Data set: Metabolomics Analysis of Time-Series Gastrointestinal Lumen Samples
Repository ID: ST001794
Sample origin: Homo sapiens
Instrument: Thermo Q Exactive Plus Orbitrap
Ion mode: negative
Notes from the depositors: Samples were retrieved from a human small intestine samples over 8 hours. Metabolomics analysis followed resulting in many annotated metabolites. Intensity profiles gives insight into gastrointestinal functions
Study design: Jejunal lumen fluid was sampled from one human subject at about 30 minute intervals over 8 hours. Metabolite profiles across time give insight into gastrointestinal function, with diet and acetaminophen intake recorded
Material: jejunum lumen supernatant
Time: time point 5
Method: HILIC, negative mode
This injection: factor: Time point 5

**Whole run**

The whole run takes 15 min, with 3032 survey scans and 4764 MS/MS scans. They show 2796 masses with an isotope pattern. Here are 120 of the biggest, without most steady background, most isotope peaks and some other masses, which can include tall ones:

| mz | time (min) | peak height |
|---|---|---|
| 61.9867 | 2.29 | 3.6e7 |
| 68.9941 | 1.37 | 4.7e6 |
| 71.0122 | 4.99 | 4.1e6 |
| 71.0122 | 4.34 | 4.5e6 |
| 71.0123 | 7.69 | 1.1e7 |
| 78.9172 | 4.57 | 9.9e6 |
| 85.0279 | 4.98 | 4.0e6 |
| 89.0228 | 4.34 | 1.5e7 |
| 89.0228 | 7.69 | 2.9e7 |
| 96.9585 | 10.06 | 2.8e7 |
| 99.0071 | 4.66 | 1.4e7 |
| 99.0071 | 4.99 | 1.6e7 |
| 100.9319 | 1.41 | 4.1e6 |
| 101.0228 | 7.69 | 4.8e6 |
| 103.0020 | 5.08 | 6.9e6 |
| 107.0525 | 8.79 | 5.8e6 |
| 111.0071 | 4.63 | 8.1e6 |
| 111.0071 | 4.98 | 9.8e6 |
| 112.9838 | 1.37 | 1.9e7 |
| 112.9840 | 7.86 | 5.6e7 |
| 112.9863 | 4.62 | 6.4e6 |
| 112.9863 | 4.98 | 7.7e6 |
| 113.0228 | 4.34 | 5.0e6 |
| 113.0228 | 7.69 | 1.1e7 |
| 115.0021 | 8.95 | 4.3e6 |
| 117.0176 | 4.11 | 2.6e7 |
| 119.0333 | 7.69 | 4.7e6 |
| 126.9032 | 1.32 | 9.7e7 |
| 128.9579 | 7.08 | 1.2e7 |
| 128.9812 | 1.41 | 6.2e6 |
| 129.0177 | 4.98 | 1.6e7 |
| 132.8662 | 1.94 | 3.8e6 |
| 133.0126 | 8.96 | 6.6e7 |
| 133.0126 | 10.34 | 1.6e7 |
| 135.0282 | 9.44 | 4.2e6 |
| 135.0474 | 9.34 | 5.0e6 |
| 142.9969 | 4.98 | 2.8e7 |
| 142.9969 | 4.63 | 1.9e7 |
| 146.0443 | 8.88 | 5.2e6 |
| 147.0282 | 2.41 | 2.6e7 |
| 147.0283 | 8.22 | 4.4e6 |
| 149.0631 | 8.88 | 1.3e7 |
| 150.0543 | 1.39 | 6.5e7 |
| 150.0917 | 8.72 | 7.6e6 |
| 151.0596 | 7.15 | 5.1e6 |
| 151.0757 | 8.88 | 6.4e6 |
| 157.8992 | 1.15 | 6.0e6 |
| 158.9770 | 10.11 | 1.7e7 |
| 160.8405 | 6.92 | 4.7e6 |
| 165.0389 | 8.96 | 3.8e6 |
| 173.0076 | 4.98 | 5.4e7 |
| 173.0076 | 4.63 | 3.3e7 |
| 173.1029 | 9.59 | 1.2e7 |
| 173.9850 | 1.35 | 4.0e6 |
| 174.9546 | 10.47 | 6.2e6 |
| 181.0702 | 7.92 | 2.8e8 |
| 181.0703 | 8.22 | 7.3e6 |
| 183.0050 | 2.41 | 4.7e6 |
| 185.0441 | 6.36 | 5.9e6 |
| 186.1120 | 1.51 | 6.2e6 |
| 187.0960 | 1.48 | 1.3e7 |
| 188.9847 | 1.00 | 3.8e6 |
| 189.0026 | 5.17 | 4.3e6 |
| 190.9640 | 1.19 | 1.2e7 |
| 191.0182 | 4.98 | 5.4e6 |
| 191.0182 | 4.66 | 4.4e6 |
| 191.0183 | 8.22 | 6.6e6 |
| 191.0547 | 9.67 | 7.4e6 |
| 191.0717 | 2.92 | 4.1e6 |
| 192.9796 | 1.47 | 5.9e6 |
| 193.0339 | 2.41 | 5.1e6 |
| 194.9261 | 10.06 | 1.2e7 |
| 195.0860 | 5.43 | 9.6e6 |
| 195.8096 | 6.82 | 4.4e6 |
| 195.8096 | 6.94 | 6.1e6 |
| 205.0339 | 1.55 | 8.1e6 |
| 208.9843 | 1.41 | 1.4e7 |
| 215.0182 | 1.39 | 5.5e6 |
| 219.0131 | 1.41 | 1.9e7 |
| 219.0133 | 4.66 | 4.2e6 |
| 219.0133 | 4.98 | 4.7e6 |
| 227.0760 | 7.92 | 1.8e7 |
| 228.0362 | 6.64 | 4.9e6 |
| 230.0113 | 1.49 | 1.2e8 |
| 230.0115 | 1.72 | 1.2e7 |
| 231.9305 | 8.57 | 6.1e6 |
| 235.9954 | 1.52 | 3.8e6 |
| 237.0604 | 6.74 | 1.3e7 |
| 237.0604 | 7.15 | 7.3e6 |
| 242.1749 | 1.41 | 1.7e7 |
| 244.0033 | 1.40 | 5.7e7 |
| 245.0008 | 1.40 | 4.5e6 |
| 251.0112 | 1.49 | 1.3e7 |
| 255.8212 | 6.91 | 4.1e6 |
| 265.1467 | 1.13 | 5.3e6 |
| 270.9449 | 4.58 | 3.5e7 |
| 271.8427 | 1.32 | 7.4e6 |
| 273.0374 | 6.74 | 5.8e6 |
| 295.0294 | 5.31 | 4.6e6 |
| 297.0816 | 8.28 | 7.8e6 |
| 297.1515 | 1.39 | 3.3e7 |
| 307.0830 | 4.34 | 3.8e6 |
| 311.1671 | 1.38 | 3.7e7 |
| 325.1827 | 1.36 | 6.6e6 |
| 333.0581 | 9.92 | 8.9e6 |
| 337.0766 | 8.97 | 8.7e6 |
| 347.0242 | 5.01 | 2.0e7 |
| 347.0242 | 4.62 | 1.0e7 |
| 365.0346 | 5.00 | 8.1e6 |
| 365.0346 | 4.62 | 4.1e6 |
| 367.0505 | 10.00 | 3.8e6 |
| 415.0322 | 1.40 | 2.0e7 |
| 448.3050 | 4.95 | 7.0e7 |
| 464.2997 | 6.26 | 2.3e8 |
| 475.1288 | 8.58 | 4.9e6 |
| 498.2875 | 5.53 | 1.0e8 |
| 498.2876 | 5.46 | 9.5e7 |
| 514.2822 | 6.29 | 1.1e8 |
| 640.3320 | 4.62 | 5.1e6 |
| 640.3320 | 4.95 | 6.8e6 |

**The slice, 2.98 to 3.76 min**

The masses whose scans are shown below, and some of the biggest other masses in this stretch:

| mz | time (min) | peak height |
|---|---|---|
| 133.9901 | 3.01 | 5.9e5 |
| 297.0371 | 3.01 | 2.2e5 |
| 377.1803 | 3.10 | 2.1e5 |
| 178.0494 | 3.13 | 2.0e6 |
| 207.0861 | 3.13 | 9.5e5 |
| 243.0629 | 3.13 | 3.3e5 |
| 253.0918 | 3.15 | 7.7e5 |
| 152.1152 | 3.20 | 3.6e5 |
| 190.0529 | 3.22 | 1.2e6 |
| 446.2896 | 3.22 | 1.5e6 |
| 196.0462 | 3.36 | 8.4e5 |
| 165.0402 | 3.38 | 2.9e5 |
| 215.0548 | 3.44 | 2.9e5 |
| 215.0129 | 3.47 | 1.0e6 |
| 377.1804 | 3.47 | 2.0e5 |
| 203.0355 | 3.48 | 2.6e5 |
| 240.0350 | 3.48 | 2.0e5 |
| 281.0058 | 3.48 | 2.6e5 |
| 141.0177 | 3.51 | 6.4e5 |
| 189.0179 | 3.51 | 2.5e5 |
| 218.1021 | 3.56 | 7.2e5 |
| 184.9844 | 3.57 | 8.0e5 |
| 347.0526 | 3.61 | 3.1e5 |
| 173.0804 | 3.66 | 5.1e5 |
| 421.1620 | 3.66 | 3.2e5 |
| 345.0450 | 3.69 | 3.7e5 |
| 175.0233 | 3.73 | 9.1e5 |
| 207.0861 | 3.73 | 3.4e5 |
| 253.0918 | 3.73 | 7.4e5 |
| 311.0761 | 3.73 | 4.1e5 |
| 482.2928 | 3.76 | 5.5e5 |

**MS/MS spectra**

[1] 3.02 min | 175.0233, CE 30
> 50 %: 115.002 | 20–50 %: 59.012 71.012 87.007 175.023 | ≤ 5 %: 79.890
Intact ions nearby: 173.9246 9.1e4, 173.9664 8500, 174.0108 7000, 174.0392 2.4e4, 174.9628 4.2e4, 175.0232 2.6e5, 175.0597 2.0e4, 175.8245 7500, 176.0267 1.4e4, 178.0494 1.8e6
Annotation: Ion formula C6H7O6-; adduct and structure open. Estimated probability 1.00.
Assigned peaks: 59.012 C2H3O2- | 71.012 C3H3O2- | 87.007 C3H3O3- (loss of C3H4O3) | 115.002 C4H3O4- (loss of C2H4O2) | 175.023 C6H7O6- (precursor)

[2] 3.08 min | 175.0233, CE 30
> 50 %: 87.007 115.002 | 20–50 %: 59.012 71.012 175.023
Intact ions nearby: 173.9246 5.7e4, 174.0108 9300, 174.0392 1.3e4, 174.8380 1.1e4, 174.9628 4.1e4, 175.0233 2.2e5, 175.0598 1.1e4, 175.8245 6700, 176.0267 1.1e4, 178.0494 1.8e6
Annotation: Ion formula C6H7O6-; adduct and structure open. Estimated probability 1.00. Class: Dihydrofurans.
Assigned peaks: 59.012 C2H3O2- | 71.012 C3H3O2- | 87.007 C3H3O3- (loss of C3H4O3) | 115.002 C4H3O4- (loss of C2H4O2) | 175.023 C6H7O6- (precursor)

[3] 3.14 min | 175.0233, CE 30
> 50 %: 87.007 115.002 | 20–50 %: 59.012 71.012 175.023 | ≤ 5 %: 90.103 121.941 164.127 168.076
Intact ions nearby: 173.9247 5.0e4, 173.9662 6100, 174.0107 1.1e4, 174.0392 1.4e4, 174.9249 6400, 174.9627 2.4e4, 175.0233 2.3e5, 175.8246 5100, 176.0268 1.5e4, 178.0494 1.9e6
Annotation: Ion formula C6H7O6-; adduct and structure open. Estimated probability 1.00.
Assigned peaks: 59.012 C2H3O2- | 71.012 C3H3O2- | 87.007 C3H3O3- (loss of C3H4O3) | 115.002 C4H3O4- (loss of C2H4O2) | 175.023 C6H7O6- (precursor)

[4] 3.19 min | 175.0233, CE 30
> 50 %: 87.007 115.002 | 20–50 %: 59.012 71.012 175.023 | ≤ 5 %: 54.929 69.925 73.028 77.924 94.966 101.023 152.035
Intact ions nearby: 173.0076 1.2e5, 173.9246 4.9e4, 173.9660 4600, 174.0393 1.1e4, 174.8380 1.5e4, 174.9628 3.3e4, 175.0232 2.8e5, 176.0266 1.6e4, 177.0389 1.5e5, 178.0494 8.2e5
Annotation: [M-H]-, C6H8O6, O=C1OC(C(O)CO)C(O)=C1O, Ascorbic acid [level 2] Could also be OCC(O)c1oc(O)c(O)c1O.
Assigned peaks: 59.012 C2H3O2- | 71.012 C3H3O2- | 73.028 C3H5O2- | 87.007 C3H3O3- (loss of C3H4O3) | 101.023 C4H5O3- (loss of C2H2O3) | 115.002 C4H3O4- (loss of C2H4O2) | 175.023 C6H7O6- (precursor)

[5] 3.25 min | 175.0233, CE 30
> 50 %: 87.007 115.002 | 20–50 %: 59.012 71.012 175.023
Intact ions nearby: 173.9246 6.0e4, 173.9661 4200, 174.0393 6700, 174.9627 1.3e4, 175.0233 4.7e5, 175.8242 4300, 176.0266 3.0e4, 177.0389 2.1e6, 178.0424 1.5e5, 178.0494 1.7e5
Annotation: Ion formula C6H7O6-; adduct and structure open. Estimated probability 1.00.
Assigned peaks: 59.012 C2H3O2- | 71.012 C3H3O2- | 87.007 C3H3O3- (loss of C3H4O3) | 115.002 C4H3O4- (loss of C2H4O2) | 175.023 C6H7O6- (precursor)

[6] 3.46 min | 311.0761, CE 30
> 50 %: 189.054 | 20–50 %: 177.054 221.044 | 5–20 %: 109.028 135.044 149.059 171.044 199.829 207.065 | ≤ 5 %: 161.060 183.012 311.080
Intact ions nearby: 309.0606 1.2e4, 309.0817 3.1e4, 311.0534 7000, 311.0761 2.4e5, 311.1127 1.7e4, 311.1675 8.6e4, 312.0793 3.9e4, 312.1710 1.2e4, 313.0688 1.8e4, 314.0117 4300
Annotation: C14H15O8-; most likely C14H16O8 as [M-H]-. No structure assigned. Estimated probability 0.76.
Assigned peaks: 109.028 C6H5O2- | 135.044 C8H7O2- | 149.059 C9H9O2- | 161.060 C10H9O2- | 171.044 C11H7O2- | 177.054 C10H9O3- | 189.054 C11H9O3- | 207.065 C11H11O4- | 221.044 C11H9O5- (loss of C3H6O3)

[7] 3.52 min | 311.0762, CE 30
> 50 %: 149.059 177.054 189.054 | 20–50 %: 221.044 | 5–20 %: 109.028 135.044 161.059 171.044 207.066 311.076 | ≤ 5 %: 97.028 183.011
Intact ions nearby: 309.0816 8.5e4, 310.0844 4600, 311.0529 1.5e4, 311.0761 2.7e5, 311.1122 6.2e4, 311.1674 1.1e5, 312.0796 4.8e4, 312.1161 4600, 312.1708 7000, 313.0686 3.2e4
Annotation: C14H15O8-; most likely C14H16O8 as [M-H]-. No structure assigned. Estimated probability 0.76.
Assigned peaks: 109.028 C6H5O2- | 135.044 C8H7O2- | 149.059 C9H9O2- | 161.059 C10H9O2- | 171.044 C11H7O2- | 177.054 C10H9O3- | 183.011 C4H7O8- | 189.054 C11H9O3- | 207.066 C11H11O4- | 221.044 C11H9O5- (loss of C3H6O3) | 311.076 C14H15O8- (precursor)

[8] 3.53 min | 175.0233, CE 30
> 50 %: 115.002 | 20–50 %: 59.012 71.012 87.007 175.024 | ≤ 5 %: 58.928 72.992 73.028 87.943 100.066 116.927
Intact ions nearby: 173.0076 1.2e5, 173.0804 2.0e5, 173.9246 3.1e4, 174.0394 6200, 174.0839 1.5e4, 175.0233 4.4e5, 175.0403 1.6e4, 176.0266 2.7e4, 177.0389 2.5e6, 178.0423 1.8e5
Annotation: Neutral formula C6H8O6 ([M-H]-); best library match Ascorbic acid, SMILES O=C1OC(C(O)CO)C(O)=C1O. Could also be OCC(O)c1oc(O)c(O)c1O. (Dihydrofurans).
Assigned peaks: 59.012 C2H3O2- | 71.012 C3H3O2- | 72.992 C2HO3- | 73.028 C3H5O2- | 87.007 C3H3O3- (loss of C3H4O3) | 115.002 C4H3O4- (loss of C2H4O2) | 175.024 C6H7O6- (precursor)

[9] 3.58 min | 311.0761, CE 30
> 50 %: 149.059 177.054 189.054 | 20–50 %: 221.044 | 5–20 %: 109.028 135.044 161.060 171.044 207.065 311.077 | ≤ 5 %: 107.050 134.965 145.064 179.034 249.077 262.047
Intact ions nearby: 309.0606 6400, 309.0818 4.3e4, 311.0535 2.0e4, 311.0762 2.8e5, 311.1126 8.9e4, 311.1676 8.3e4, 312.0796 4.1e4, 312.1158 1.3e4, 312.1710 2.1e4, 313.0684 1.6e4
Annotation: C14H15O8-; most likely C14H16O8 as [M-H]-. No structure assigned. Estimated probability 0.75.
Assigned peaks: 109.028 C6H5O2- | 135.044 C8H7O2- | 149.059 C9H9O2- | 161.060 C10H9O2- | 171.044 C11H7O2- | 177.054 C10H9O3- | 189.054 C11H9O3- | 207.065 C11H11O4- | 221.044 C11H9O5- (loss of C3H6O3) | 311.077 C14H15O8- (precursor)

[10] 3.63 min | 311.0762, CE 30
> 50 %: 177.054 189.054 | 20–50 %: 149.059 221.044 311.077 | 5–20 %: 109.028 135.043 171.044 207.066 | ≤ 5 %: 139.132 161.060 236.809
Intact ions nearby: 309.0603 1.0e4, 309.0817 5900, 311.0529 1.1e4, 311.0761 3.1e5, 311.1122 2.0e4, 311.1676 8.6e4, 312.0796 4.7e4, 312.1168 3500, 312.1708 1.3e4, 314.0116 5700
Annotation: C14H15O8-; most likely C14H16O8 as [M-H]-. No structure assigned. Estimated probability 0.76.
Assigned peaks: 109.028 C6H5O2- | 135.043 C8H7O2- | 149.059 C9H9O2- | 171.044 C11H7O2- | 177.054 C10H9O3- | 189.054 C11H9O3- | 207.066 C11H11O4- | 221.044 C11H9O5- (loss of C3H6O3) | 311.077 C14H15O8- (precursor)

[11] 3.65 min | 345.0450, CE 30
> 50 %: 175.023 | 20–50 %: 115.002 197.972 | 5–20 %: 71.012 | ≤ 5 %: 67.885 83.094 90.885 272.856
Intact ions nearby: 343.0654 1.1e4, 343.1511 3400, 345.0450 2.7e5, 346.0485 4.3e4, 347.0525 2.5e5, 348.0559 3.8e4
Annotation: Low-mass fragments fit 115.002 C4H3O4-, 71.012 C3H3O2-. Candidate ion formulas, none certain: C12H14N2O8P-, score 0.19. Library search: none.

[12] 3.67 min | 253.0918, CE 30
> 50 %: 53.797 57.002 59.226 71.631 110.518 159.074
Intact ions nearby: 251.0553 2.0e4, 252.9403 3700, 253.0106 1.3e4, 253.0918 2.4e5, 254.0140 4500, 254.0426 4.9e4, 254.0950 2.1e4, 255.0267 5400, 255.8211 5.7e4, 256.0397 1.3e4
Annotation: Best ion formula, uncertain: C9H17O8-. This scan alone may not settle the call. Some main peaks are unassigned, so the spectrum may be mixed.

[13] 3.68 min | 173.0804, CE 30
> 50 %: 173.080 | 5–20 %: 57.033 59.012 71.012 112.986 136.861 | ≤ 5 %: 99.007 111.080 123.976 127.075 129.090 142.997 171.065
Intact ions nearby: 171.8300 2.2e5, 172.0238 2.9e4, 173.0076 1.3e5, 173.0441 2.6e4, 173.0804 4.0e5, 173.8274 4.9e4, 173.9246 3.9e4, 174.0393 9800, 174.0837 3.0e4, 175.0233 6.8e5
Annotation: Ion formula C8H13O4-; adduct and structure open. Estimated probability 0.96.
Assigned peaks: 57.033 C3H5O- | 59.012 C2H3O2- | 71.012 C3H3O2- | 99.007 C4H3O3- (loss of C4H10O) | 111.080 C7H11O- (loss of CH2O3) | 127.075 C7H11O2- (loss of CH2O2) | 129.090 C7H13O2- (loss of CO2) | 173.080 C8H13O4- (precursor)

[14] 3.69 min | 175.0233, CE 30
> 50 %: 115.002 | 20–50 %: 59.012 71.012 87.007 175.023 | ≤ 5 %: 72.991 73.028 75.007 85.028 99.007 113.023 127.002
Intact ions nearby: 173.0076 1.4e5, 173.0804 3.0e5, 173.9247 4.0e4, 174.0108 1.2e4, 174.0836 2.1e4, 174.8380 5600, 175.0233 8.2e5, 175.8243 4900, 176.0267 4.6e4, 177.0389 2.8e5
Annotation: [M-H]- of Ascorbic acid (C6H8O6); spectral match. O=C1OC(C(O)CO)C(O)=C1O The isomer OCC(O)c1oc(O)c(O)c1O fits about as well.
Assigned peaks: 59.012 C2H3O2- | 71.012 C3H3O2- | 72.991 C2HO3- | 73.028 C3H5O2- | 85.028 C4H5O2- (loss of C2H2O4) | 87.007 C3H3O3- (loss of C3H4O3) | 99.007 C4H3O3- (loss of C2H4O3) | 113.023 C5H5O3- (loss of CH2O3) | 115.002 C4H3O4- (loss of C2H4O2) | 127.002 C5H3O4- (loss of CH4O2) | 175.023 C6H7O6- (precursor)

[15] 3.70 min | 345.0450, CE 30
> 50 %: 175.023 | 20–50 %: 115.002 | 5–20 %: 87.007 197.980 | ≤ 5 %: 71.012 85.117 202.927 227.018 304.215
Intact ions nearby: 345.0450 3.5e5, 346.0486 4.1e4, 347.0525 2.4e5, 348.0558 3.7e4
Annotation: Candidate ion formulas, none certain: C13H13O11-, score 0.62; C14H9N4O7-, score 0.14. If right, neutral C13H14O11, [M-H]-. Under C13H13O11-: assigned product ions: 175.023 C6H7O6-, 115.002 C4H3O4-, 87.007 C3H3O3-. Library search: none.

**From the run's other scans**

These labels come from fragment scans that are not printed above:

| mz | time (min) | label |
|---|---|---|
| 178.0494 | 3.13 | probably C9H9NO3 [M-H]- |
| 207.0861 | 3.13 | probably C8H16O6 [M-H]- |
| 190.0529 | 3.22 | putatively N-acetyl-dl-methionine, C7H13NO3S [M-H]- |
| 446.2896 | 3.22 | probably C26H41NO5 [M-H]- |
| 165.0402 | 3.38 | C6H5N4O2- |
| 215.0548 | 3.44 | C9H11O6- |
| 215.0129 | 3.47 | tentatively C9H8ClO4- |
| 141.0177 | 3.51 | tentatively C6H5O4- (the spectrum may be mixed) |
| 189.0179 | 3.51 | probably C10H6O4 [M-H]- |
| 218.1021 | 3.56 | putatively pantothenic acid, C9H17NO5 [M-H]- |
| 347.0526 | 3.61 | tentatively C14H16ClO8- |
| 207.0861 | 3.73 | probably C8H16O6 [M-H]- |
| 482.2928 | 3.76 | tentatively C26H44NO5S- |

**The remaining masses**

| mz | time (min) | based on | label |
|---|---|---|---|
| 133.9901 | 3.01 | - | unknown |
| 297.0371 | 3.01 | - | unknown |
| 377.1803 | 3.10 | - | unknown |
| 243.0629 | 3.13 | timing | probably [M+Cl]- of the molecule that gives 207.0861 (C8H16O6) |
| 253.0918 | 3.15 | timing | probably [M+HCOO]- of the molecule that gives 207.0861 (C8H16O6) |
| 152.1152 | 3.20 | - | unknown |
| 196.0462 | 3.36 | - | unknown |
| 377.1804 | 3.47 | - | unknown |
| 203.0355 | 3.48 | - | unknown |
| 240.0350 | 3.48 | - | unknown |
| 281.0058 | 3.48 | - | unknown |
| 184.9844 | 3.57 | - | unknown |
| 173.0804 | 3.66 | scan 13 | C8H13O4- |
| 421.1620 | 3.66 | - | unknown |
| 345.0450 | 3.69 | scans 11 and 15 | unknown |
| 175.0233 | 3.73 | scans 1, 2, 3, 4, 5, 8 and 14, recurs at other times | putatively Ascorbic acid or an isomer, C6H8O6 [M-H]- (perhaps background, or a peak's tail) |
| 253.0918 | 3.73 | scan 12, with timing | probably [M+HCOO]- of the molecule that gives 207.0861 (C8H16O6) |
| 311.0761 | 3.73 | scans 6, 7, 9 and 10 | probably C14H16O8 [M-H]- |

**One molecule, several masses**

- At 3.13 min, 3 masses probably come from one molecule, C8H16O6: 207.0861 [M-H]-, 253.0918 [M+HCOO]- and 243.0629 [M+Cl]-.
- At 3.73 min, 2 masses probably come from one molecule, C8H16O6: 207.0861 [M-H]- and 253.0918 [M+HCOO]-.